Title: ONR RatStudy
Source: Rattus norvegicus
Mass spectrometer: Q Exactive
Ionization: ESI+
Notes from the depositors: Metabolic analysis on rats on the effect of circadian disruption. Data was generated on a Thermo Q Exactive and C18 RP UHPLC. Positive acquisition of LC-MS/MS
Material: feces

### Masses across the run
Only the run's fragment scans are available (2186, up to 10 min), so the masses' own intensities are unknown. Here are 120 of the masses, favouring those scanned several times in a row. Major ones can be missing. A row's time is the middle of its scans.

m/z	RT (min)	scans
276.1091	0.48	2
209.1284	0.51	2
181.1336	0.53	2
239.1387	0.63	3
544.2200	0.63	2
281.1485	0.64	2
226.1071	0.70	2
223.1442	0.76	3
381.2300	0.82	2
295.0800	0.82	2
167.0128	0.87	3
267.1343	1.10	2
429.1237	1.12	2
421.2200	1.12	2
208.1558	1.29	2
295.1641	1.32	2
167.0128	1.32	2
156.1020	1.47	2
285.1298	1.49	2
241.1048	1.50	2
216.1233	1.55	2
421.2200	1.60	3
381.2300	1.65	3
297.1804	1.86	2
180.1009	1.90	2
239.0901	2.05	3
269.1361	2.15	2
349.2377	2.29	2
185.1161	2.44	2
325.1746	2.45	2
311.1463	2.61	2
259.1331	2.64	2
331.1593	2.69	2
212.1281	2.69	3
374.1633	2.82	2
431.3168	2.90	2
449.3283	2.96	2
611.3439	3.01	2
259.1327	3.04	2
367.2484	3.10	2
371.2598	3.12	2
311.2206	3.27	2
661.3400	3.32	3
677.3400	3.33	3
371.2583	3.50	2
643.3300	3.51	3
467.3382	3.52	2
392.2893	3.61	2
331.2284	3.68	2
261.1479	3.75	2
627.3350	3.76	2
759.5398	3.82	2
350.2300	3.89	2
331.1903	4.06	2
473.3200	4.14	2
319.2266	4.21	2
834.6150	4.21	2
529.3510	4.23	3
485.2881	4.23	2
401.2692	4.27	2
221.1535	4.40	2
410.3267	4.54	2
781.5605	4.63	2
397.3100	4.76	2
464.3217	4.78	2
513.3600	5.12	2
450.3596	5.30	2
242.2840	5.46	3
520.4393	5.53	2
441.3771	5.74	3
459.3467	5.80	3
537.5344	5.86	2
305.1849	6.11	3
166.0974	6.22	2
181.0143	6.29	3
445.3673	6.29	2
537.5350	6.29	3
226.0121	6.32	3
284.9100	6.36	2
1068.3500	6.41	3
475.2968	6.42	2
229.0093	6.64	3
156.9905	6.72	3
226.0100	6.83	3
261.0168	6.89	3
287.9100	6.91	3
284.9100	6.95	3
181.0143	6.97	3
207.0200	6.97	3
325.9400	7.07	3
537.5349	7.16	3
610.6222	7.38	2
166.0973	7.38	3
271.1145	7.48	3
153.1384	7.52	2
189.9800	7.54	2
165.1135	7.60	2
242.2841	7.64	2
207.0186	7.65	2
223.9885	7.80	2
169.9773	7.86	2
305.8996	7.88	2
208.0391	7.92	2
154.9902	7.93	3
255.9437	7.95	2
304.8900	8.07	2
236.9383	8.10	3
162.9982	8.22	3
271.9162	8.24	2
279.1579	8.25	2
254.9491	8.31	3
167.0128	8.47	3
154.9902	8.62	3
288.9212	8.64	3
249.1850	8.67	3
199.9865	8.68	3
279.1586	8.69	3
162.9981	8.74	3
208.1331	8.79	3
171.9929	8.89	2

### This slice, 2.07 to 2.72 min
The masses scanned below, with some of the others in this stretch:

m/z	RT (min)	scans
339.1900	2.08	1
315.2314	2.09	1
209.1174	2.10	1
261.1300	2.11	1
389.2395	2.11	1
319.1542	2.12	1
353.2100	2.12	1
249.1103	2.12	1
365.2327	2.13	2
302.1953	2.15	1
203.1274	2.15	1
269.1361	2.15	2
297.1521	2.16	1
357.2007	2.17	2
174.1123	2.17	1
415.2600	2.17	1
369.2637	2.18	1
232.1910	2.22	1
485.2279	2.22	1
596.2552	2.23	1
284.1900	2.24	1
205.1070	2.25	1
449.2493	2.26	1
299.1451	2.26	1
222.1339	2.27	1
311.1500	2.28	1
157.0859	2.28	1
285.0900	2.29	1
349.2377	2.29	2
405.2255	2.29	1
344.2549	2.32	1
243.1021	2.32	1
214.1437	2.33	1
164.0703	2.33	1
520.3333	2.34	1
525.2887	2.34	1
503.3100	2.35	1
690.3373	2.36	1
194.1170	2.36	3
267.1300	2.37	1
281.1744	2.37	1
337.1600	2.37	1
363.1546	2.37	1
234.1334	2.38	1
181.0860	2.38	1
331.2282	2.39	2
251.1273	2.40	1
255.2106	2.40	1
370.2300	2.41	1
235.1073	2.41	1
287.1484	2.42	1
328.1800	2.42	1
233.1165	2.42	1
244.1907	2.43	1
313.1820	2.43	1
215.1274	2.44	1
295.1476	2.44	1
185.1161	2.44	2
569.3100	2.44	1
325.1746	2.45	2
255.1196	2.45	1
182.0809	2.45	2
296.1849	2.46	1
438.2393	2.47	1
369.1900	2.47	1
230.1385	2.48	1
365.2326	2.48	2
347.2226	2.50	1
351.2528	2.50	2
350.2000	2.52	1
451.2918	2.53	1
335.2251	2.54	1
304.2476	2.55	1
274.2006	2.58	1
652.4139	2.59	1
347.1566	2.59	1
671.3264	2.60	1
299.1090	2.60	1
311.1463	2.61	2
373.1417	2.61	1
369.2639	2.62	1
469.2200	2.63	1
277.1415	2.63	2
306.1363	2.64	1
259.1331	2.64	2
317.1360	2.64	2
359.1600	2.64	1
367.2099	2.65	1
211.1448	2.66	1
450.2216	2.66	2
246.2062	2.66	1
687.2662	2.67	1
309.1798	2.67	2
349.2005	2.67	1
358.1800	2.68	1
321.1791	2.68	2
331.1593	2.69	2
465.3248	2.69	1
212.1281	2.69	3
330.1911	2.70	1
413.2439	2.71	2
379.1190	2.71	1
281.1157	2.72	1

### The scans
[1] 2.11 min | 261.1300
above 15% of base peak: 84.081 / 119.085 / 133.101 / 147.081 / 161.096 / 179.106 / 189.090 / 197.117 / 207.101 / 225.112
Fragments with one fitting formula: 119.085 C9H11+. No confident formula. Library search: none.

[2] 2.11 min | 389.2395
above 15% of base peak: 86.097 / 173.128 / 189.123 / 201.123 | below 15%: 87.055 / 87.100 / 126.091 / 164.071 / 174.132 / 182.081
Likely formula C17H32N4O6 ([M+H]+, ion C17H33N4O6+). Estimated probability 0.97. Likely class: Polypeptides.
Fragment ions: m/z 86.097 C5H12N+; m/z 87.055 C3H7N2O+; m/z 126.091 C7H12NO+; m/z 164.071 C9H10NO2+; m/z 173.128 C8H17N2O2+; m/z 182.081 C9H12NO3+; m/z 189.123 C8H17N2O3+; m/z 201.123 C9H17N2O3+
Ranked candidates for C17H32N4O6 [M+H]+: CC(C)CC(NC(=O)C(N)CO)C(=O)NC(CC(C)C)C(=O)NCC(=O)O (in silico) 12%; CCC(C)C(NC(=O)C(N)CO)C(=O)NC(CC(C)C)C(=O)NCC(=O)O (in silico) 3%; not listed 85%

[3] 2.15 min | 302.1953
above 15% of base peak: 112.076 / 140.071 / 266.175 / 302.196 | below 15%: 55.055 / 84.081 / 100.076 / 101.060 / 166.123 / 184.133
Likely formula C15H27NO5 ([M+H]+, ion C15H28NO5+). Estimated probability 0.90.
Fragment ions: m/z 55.055 C4H7+; m/z 84.081 C5H10N+; m/z 100.076 C5H10NO+; m/z 101.060 C5H9O2+; m/z 112.076 C6H10NO+; m/z 140.071 C7H10NO2+; m/z 166.123 C10H16NO+; m/z 184.133 C10H18NO2+; m/z 266.175 C15H24NO3+ loss of 2 H2O; m/z 302.196 precursor

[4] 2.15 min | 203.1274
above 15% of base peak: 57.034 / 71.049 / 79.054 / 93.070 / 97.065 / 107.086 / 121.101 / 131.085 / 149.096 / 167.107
Likely formula C10H18O4 ([M+H]+, ion C10H19O4+). Estimated probability 0.96.
Fragment ions: m/z 57.034 C3H5O+; m/z 71.049 C4H7O+; m/z 79.054 C6H7+; m/z 93.070 C7H9+; m/z 97.065 C6H9O+; m/z 107.086 C8H11+; m/z 131.085 C10H11+; m/z 149.096 C10H13O+ loss of 3 H2O; m/z 167.107 C10H15O2+ loss of 2 H2O

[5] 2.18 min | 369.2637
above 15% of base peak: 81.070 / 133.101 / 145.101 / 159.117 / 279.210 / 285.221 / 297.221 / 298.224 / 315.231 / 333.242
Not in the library, but it fragments like 5beta-Bufol (CC(CCCC(C)(O)CO)C1CCC2C3C(O)CC4CC(O)CCC4(C)C3CC(O)C12C) offset by -84.0939 = -C6H12. (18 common, 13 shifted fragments) Likely C21H36O5, observed as [M+H]+. The link is tentative.
Fragment ions: m/z 145.101 C11H13+; m/z 159.117 C12H15+; m/z 279.210 C21H27+; m/z 297.221 C21H29O+; m/z 315.231 C21H31O2+ loss of 3 H2O; m/z 333.242 C21H33O3+ loss of 2 H2O

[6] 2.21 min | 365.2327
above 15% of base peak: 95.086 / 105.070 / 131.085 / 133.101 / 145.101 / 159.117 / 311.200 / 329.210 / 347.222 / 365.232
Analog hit: 5-trans U-46619 | CCCCCC(O)C=CC1C2CC(CO2)C1CC=CCCCC(=O)O | [M+H]+ | delta +13.9793 | +O -H2. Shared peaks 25, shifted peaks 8. So [M+H]+ of C21H32O5. The link is tentative.
Fragment ions: m/z 95.086 C7H11+; m/z 105.070 C8H9+; m/z 131.085 C10H11+; m/z 145.101 C11H13+; m/z 159.117 C12H15+; m/z 311.200 C21H27O2+ loss of 3 H2O; m/z 329.210 C21H29O3+ loss of 2 H2O; m/z 347.222 C21H31O4+ loss of H2O; m/z 365.232 precursor

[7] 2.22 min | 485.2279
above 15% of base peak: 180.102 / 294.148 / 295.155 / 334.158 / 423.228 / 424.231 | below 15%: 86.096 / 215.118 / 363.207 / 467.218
Neutral losses: H2O to 467.218. Ranked ion formulas (unconfirmed): C26H33N2O7+, score 0.85. Top candidate: [M+H]+ of C26H32N2O7. Assuming C26H33N2O7+: assigned ions: 467.218 C26H31N2O6+, 423.228 C25H31N2O4+, 363.207 C23H27N2O2+, 334.158 C25H20N+, 295.155 C16H23O5+, 294.148 C19H20NO2+, 215.118 C13H15N2O+, 180.102 C10H14NO2+, 86.096 C5H12N+. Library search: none.

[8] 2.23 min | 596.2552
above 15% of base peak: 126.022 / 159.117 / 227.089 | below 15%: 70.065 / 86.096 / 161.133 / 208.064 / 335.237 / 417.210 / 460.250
Likely formula C26H45NO10S2 ([M+H]+, ion C26H46NO10S2+). Estimated probability 0.93. Likely class: Steroids and steroid derivatives.
Fragment ions: m/z 70.065 C4H8N+; m/z 86.096 C5H12N+; m/z 126.022 C2H8NO3S+; m/z 159.117 C12H15+; m/z 161.133 C12H17+; m/z 208.064 C7H14NO4S+; m/z 227.089 C15H15S+; m/z 335.237 C24H31O+

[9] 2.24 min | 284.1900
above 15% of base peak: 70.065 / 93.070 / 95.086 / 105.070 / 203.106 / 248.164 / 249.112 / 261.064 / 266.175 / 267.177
Fragments with one fitting formula: 105.070 C8H9+, 95.086 C7H11+, 93.070 C7H9+, 70.065 C4H8N+. No confident formula. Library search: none.

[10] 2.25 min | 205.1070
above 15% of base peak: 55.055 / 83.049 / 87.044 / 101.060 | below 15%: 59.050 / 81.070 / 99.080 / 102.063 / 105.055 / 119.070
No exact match. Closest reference: 3-hydroxybutyroyl 5-aminovaleric acid, CC(O)CC(=O)NCCCCC(=O)O ([M+H]+ 204.1230), shifted by +0.9840 (+O -HN). (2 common, 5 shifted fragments) Ion C9H17O5+, neutral C9H16O5. The scaffold is a hypothesis.
Fragment ions: m/z 55.055 C4H7+; m/z 83.049 C5H7O+; m/z 87.044 C4H7O2+; m/z 101.060 C5H9O2+; m/z 105.055 C4H9O3+; m/z 119.070 C5H11O3+ loss of C4H6O2

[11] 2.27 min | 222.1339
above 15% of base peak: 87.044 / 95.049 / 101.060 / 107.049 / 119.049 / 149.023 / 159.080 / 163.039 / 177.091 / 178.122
Comes out with scan 10, and the two masses fit one molecule, C9H16O5, as [M+H]+ there and [M+NH4]+ here. The ion is then C9H20NO5+.
Fragment ions: m/z 87.044 C4H7O2+; m/z 95.049 C6H7O+; m/z 101.060 C5H9O2+; m/z 107.049 C7H7O+; m/z 119.049 C8H7O+

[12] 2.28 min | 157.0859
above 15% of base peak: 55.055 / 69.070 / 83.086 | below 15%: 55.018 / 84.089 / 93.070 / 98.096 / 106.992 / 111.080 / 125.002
Ion formula C8H13O3+; adduct and structure open. Estimated probability 1.00.
Fragment ions: m/z 55.018 C3H3O+; m/z 55.055 C4H7+; m/z 69.070 C5H9+ loss of C3H4O3; m/z 83.086 C6H11+ loss of C2H2O3; m/z 93.070 C7H9+ loss of CH2O2 + H2O; m/z 111.080 C7H11O+ loss of CH2O2

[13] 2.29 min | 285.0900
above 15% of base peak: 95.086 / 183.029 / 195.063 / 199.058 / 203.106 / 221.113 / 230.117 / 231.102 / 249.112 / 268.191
Fragments with one fitting formula: 95.086 C7H11+. No confident formula. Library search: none.

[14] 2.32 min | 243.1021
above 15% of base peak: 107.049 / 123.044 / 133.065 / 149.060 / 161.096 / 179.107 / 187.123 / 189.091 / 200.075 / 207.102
Ion formula C15H15O3+; adduct and structure open. Estimated probability 0.98.
Fragment ions: m/z 107.049 C7H7O+; m/z 123.044 C7H7O2+; m/z 133.065 C9H9O+; m/z 149.060 C9H9O2+ loss of C6H6O; m/z 161.096 C11H13O+ loss of C4H2O2; m/z 189.091 C12H13O2+ loss of C3H2O
Ranked candidates for C15H14O3 [M+H]+: 7,4'-Dihydroxyflavan, Oc1ccc(C2CCc3ccc(O)cc3O2)cc1 10%; Equol, Oc1ccc(C2COc3cc(O)ccc3C2)cc1 6%; not listed 84%

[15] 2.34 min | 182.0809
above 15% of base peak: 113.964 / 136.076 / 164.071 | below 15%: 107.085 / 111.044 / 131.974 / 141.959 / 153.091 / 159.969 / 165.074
Likely formula C9H11NO3 ([M+H]+, ion C9H12NO3+). Estimated probability 0.88.
Fragment ions: m/z 107.085 C8H11+ loss of CHNO3; m/z 111.044 C6H7O2+ loss of C3H5NO; m/z 136.076 C8H10NO+ loss of CH2O2; m/z 164.071 C9H10NO2+ loss of H2O

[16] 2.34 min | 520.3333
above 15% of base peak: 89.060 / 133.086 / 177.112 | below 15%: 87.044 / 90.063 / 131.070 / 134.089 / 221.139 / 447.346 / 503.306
undecaethylene glycol, C22H46O12, [M+NH4]+, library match (level 2). SMILES C(COCCOCCOCCOCCOCCOCCO)OCCOCCOCCOCCO. (Organic oxygen compounds / Organooxygen compounds).
Fragment ions: m/z 87.044 C4H7O2+; m/z 89.060 C4H9O2+; m/z 131.070 C6H11O3+; m/z 177.112 C8H17O4+; m/z 221.139 C10H21O5+; m/z 503.306 C22H47O12+ loss of NH3

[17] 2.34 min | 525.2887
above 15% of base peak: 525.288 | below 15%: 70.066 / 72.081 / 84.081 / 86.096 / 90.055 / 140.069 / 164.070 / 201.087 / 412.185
Elutes with scan 16, and the two masses fit one molecule, C22H46O12, as [M+NH4]+ there and [M+Na]+ here. Without that clue: Fragments with one fitting formula: 90.055 C3H8NO2+, 86.096 C5H12N+, 84.081 C5H10N+, 72.081 C4H10N+, 70.066 C4H8N+. No confident formula. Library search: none.

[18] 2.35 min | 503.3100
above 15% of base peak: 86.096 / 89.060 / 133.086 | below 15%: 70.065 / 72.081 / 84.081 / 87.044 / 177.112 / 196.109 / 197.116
Elutes with scan 16, and the two masses fit one molecule, C22H46O12, as [M+NH4]+ there and [M+H]+ here. Going by this scan only: Fragments with one fitting formula: 89.060 C4H9O2+, 87.044 C4H7O2+, 86.096 C5H12N+, 84.081 C5H10N+, 72.081 C4H10N+, 70.065 C4H8N+. No confident formula. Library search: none.

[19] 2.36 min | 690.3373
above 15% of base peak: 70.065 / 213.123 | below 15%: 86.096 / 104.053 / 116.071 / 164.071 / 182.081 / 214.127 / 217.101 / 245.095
Tentative composition C30H52N5O11S+. A better scan would help confirm this. Estimated probability 0.89.
Fragment ions: m/z 70.065 C4H8N+; m/z 86.096 C5H12N+; m/z 116.071 C5H10NO2+; m/z 182.081 C9H12NO3+; m/z 213.123 C10H17N2O3+

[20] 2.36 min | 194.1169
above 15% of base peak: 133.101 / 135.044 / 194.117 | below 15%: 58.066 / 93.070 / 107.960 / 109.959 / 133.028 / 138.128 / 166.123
Tentative composition C11H16NO2+. Estimated probability 0.83.
Fragment ions: m/z 58.066 C3H8N+; m/z 93.070 C7H9+; m/z 135.044 C8H7O2+ loss of C3H9N; m/z 138.128 C9H16N+ loss of C2O2; m/z 166.123 C10H16NO+ loss of CO; m/z 194.117 precursor

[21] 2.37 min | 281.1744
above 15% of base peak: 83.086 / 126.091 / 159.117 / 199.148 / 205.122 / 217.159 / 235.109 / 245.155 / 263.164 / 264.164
Neutral losses: H2O to 263.164, CH2O2 + H2O to 217.159. Fragments with one fitting formula: 159.117 C12H15+, 83.086 C6H11+. No confident formula. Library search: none.

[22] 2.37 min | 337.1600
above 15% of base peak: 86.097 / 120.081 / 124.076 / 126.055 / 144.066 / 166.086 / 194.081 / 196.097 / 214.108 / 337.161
Tentative composition C13H25N2O8+. The call may need more than this one scan. Estimated probability 0.57.
Fragment ions: m/z 86.097 C5H12N+; m/z 120.081 C8H10N+; m/z 124.076 C7H10NO+; m/z 126.055 C6H8NO2+; m/z 144.066 C6H10NO3+; m/z 166.086 C9H12NO2+; m/z 194.081 C10H12NO3+; m/z 196.097 C10H14NO3+; m/z 214.108 C10H16NO4+; m/z 337.161 precursor

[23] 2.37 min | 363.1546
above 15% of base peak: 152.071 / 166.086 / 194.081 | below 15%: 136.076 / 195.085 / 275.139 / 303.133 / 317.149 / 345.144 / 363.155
Likely formula C18H22N2O6 ([M+H]+, ion C18H23N2O6+). Estimated probability 0.95.
Fragment ions: m/z 136.076 C8H10NO+; m/z 152.071 C8H10NO2+; m/z 166.086 C9H12NO2+; m/z 194.081 C10H12NO3+; m/z 275.139 C15H19N2O3+ loss of C3H4O3; m/z 303.133 C16H19N2O4+ loss of C2H4O2; m/z 317.149 C17H21N2O4+ loss of CH2O2; m/z 345.144 C18H21N2O5+ loss of H2O; m/z 363.155 precursor

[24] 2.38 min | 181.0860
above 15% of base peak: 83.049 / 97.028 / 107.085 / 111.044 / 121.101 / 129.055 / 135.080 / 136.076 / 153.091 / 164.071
Tentative composition C10H13O3+. Estimated probability 0.73.
Fragment ions: m/z 83.049 C5H7O+ loss of C5H6O2; m/z 97.028 C5H5O2+ loss of C5H8O; m/z 107.085 C8H11+ loss of C2H2O3; m/z 111.044 C6H7O2+ loss of C4H6O; m/z 129.055 C6H9O3+ loss of C4H4; m/z 135.080 C9H11O+ loss of CH2O2; m/z 153.091 C9H13O2+ loss of CO

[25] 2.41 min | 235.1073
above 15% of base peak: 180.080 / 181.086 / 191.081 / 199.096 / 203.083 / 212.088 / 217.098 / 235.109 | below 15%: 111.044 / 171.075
Ion formula C12H15N2O3+; adduct and structure open. A better scan would help confirm this. Estimated probability 0.97.
Fragment ions: m/z 111.044 C6H7O2+; m/z 181.086 C10H13O3+ loss of C2H2N2; m/z 191.081 C10H11N2O2+ loss of C2H4O; m/z 203.083 C11H11N2O2+ loss of CH4O; m/z 217.098 C12H13N2O2+ loss of H2O; m/z 235.109 precursor

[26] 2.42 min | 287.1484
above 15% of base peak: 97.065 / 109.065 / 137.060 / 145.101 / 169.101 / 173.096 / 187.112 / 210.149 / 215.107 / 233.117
Likely formula C14H22O6 ([M+H]+, ion C14H23O6+). Estimated probability 0.92.
Fragment ions: m/z 97.065 C6H9O+; m/z 109.065 C7H9O+; m/z 137.060 C8H9O2+; m/z 145.101 C11H13+; m/z 169.101 C13H13+; m/z 173.096 C12H13O+; m/z 187.112 C13H15O+; m/z 215.107 C14H15O2+; m/z 233.117 C14H17O3+ loss of 3 H2O

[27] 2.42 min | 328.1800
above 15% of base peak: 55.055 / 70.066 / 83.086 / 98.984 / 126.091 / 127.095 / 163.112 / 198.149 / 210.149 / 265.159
Fragments with one fitting formula: 83.086 C6H11+, 70.066 C4H8N+, 55.055 C4H7+. No confident formula. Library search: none.

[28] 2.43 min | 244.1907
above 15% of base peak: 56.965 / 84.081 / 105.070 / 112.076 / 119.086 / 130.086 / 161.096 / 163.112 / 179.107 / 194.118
Tentative composition C13H26NO3+. Estimated probability 0.82.
Fragment ions: m/z 105.070 C8H9+; m/z 119.086 C9H11+; m/z 163.112 C11H15O+

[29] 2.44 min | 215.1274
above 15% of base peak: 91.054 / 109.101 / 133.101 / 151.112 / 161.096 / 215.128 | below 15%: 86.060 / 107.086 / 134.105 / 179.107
Ion formula C11H19O4+; adduct and structure open. Estimated probability 1.00.
Fragment ions: m/z 91.054 C7H7+; m/z 107.086 C8H11+; m/z 109.101 C8H13+; m/z 151.112 C10H15O+ loss of CH2O2 + H2O; m/z 161.096 C11H13O+ loss of 3 H2O; m/z 179.107 C11H15O2+ loss of 2 H2O; m/z 215.128 precursor

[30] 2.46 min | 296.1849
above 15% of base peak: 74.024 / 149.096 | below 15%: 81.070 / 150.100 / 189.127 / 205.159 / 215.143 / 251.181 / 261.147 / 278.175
Ion formula C16H26NO4+; adduct and structure open. Estimated probability 0.99.
Fragment ions: m/z 74.024 C2H4NO2+; m/z 149.096 C10H13O+; m/z 189.127 C13H17O+; m/z 205.159 C14H21O+ loss of C2H5NO3; m/z 278.175 C16H24NO3+ loss of H2O

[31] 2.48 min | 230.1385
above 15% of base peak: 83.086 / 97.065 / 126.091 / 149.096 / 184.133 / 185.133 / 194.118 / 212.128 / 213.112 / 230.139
Likely formula C11H19NO4 ([M+H]+, ion C11H20NO4+). Estimated probability 0.80.
Fragment ions: m/z 83.086 C6H11+; m/z 97.065 C6H9O+; m/z 126.091 C7H12NO+; m/z 149.096 C10H13O+; m/z 184.133 C10H18NO2+ loss of CH2O2; m/z 194.118 C11H16NO2+ loss of 2 H2O; m/z 212.128 C11H18NO3+ loss of H2O; m/z 213.112 C11H17O4+ loss of NH3; m/z 230.139 precursor

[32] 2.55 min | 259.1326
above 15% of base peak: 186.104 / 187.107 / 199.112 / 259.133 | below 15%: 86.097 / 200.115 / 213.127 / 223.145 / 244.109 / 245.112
Ion formula C16H19O3+; adduct and structure open. Estimated probability 0.99.
Fragment ions: m/z 186.104 C13H14O+•; m/z 199.112 C14H15O+ loss of C2H4O2; m/z 244.109 C15H16O3+•; m/z 259.133 precursor

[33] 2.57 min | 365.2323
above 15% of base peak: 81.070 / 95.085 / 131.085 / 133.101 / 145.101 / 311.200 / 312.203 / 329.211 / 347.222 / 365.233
Likely formula C21H32O5 ([M+H]+, ion C21H33O5+). Estimated probability 0.84.
Fragment ions: m/z 81.070 C6H9+; m/z 95.085 C7H11+; m/z 131.085 C10H11+; m/z 145.101 C11H13+; m/z 311.200 C21H27O2+ loss of 3 H2O; m/z 329.211 C21H29O3+ loss of 2 H2O; m/z 347.222 C21H31O4+ loss of H2O; m/z 365.233 precursor
Ranked candidates for C21H32O5 [M+H]+: 3a,11b,21-Trihydroxy-20-oxo-5b-pregnan-18-al, CC12CCC(O)CC1CCC1C2C(O)CC2(C=O)C(C(=O)CO)CCC12 27%; Tetrahydrocortisone, CC12CCC(O)CC1CCC1C2C(=O)CC2(C)C1CCC2(O)C(=O)CO 16%; Tetrahydroaldosterone, CC12CCC(O)CC1CCC1C2C2CC3(C(O)O2)C(C(=O)CO)CCC13 5%; not listed 52%

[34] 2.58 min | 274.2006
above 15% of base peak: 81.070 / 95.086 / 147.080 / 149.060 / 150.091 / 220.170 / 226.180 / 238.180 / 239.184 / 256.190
Likely formula C14H27NO4 ([M+H]+, ion C14H28NO4+). Estimated probability 0.78.
Fragment ions: m/z 81.070 C6H9+; m/z 95.086 C7H11+; m/z 147.080 C10H11O+; m/z 149.060 C9H9O2+; m/z 150.091 C9H12NO+; m/z 220.170 C14H22NO+ loss of 3 H2O; m/z 226.180 C13H24NO2+ loss of CH4O2; m/z 238.180 C14H24NO2+ loss of 2 H2O; m/z 256.190 C14H26NO3+ loss of H2O

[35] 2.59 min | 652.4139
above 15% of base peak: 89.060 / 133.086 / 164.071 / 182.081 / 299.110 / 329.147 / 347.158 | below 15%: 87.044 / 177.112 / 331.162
Ion formula C28H62NO15+; adduct and structure open. Estimated probability 0.97. Likely class: Organooxygen compounds.
Fragment ions: m/z 87.044 C4H7O2+; m/z 89.060 C4H9O2+; m/z 164.071 C9H10NO2+; m/z 177.112 C8H17O4+; m/z 182.081 C9H12NO3+; m/z 329.147 C15H23NO7+•; m/z 347.158 C15H25NO8+•

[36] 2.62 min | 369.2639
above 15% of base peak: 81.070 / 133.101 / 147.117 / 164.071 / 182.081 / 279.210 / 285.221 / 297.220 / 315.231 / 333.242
Neutral losses: 2 H2O to 333.242, 3 H2O to 315.231. Fragments with one fitting formula: 147.117 C11H15+, 81.070 C6H9+. No confident formula. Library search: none.

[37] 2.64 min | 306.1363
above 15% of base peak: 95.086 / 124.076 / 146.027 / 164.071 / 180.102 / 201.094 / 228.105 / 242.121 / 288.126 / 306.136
Likely formula C13H23NO5S ([M+H]+, ion C13H24NO5S+). Estimated probability 0.92.
Fragment ions: m/z 95.086 C7H11+; m/z 124.076 C7H10NO+; m/z 146.027 C5H8NO2S+; m/z 164.071 C9H10NO2+; m/z 180.102 C10H14NO2+; m/z 201.094 C10H17O2S+; m/z 228.105 C11H18NO2S+ loss of C2H6O3; m/z 242.121 C12H20NO2S+ loss of CH2O2 + H2O; m/z 288.126 C13H22NO4S+ loss of H2O; m/z 306.136 precursor

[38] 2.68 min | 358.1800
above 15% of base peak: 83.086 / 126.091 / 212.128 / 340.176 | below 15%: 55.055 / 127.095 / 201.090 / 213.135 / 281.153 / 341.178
Fragments with one fitting formula: 83.086 C6H11+, 55.055 C4H7+. Ranked ion formulas (unconfirmed): C21H25FNO3+, score 0.24. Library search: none.

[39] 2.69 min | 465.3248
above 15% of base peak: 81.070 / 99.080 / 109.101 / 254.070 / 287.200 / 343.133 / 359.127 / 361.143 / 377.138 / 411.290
Fragments with one fitting formula: 109.101 C8H13+, 81.070 C6H9+. No confident formula. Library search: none.

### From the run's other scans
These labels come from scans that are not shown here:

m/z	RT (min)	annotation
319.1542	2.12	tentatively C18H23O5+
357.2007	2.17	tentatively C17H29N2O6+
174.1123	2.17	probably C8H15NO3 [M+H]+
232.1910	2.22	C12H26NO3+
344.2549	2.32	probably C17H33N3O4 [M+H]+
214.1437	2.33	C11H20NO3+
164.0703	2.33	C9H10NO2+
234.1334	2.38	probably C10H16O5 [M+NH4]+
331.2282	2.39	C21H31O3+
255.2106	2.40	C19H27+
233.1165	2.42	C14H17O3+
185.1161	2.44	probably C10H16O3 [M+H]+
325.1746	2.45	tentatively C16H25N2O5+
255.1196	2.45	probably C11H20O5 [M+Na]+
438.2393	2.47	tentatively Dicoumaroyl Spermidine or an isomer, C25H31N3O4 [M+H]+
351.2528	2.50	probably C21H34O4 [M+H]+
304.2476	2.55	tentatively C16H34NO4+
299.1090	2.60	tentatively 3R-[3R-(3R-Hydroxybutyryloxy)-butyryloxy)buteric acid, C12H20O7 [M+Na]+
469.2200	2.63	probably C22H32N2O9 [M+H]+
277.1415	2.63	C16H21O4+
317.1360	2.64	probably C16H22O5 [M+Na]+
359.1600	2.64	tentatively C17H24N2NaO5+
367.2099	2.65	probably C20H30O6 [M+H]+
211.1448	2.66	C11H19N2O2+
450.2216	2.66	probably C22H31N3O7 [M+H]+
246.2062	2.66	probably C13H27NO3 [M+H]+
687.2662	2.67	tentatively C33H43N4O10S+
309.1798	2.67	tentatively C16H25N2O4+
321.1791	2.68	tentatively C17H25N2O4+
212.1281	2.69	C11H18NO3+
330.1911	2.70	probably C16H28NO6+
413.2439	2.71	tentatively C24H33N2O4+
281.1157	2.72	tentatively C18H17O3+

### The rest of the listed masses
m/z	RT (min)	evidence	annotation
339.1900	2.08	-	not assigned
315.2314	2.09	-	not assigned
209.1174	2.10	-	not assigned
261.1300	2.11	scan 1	not assigned
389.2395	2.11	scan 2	probably C17H32N4O6 [M+H]+
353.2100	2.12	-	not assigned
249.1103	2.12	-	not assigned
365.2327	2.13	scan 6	probably C21H32O5 [M+H]+
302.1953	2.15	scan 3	probably C15H27NO5 [M+H]+
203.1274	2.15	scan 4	probably C10H18O4 [M+H]+
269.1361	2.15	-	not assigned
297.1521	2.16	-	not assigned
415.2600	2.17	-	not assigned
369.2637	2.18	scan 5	probably C21H36O5 [M+H]+
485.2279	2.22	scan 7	not assigned
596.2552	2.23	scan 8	probably C26H45NO10S2 [M+H]+
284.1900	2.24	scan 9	not assigned
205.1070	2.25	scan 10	probably C9H16O5 [M+H]+
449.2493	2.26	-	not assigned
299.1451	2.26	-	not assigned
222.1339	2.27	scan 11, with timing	probably [M+NH4]+ of the molecule that gives 205.1070 (C9H16O5)
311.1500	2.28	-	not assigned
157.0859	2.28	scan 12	C8H13O3+
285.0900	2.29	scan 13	not assigned
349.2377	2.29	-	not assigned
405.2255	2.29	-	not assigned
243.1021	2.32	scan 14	C15H15O3+
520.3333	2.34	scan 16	putatively undecaethylene glycol, C22H46O12 [M+NH4]+, usually a lab contaminant
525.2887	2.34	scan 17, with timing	probably [M+Na]+ of the molecule that gives 520.3333 (putatively undecaethylene glycol), usually a lab contaminant
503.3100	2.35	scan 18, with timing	probably [M+H]+ of the molecule that gives 520.3333 (putatively undecaethylene glycol), usually a lab contaminant
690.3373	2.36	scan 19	tentatively C30H52N5O11S+
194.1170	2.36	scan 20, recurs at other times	tentatively C11H16NO2+ (perhaps background, or a peak's tail)
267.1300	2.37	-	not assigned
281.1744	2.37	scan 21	not assigned
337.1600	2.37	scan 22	tentatively C13H25N2O8+
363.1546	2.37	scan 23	probably C18H22N2O6 [M+H]+
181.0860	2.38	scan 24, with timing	probably [M+H-2H2O]+ of the molecule that gives 234.1334 (C10H16O5)
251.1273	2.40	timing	probably [M+H-2H2O]+ of the molecule that gives 287.1484 (C14H22O6)
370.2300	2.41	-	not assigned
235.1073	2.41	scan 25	probably C12H15N2O3+
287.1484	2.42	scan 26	probably C14H22O6 [M+H]+
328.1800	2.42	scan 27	not assigned
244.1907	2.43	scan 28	tentatively C13H26NO3+
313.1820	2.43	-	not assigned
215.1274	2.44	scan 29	C11H19O4+
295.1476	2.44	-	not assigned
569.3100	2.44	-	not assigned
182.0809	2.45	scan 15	probably C9H11NO3 [M+H]+
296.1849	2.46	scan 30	C16H26NO4+
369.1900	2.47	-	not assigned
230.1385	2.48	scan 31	probably C11H19NO4 [M+H]+
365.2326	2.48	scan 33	probably C21H32O5 [M+H]+
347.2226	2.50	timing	probably [M+H-H2O]+ of the molecule that gives 365.2326 (C21H32O5)
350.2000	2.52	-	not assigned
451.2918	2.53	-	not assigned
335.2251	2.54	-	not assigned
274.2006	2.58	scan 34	probably C14H27NO4 [M+H]+
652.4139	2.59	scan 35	C28H62NO15+
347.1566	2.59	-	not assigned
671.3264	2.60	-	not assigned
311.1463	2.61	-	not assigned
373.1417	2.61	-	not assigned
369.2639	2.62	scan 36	not assigned
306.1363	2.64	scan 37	probably C13H23NO5S [M+H]+
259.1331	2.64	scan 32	C16H19O3+
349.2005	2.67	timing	probably [M+H-H2O]+ of the molecule that gives 367.2099 (C20H30O6)
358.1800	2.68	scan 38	not assigned
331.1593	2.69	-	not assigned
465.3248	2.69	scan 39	not assigned
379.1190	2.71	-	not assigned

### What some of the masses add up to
- At 2.25 min, 2 masses probably come from one molecule, C9H16O5: 205.1070 [M+H]+ and 222.1339 [M+NH4]+.
- At 2.34 min, 3 masses probably come from one molecule, putatively undecaethylene glycol (C22H46O12), usually a lab contaminant: 520.3333 [M+NH4]+, 503.3100 [M+H]+ and 525.2887 [M+Na]+.
- At 2.38 min, 2 masses probably come from one molecule, C10H16O5: 234.1334 [M+NH4]+ and 181.0860 [M+H-2H2O]+.
- At 2.42 min, 2 masses probably come from one molecule, C14H22O6: 287.1484 [M+H]+ and 251.1273 [M+H-2H2O]+.
- At 2.48 min, 2 masses probably come from one molecule, C21H32O5: 365.2326 [M+H]+ and 347.2226 [M+H-H2O]+.
- At 2.65 min, 2 masses probably come from one molecule, C20H30O6: 367.2099 [M+H]+ and 349.2005 [M+H-H2O]+.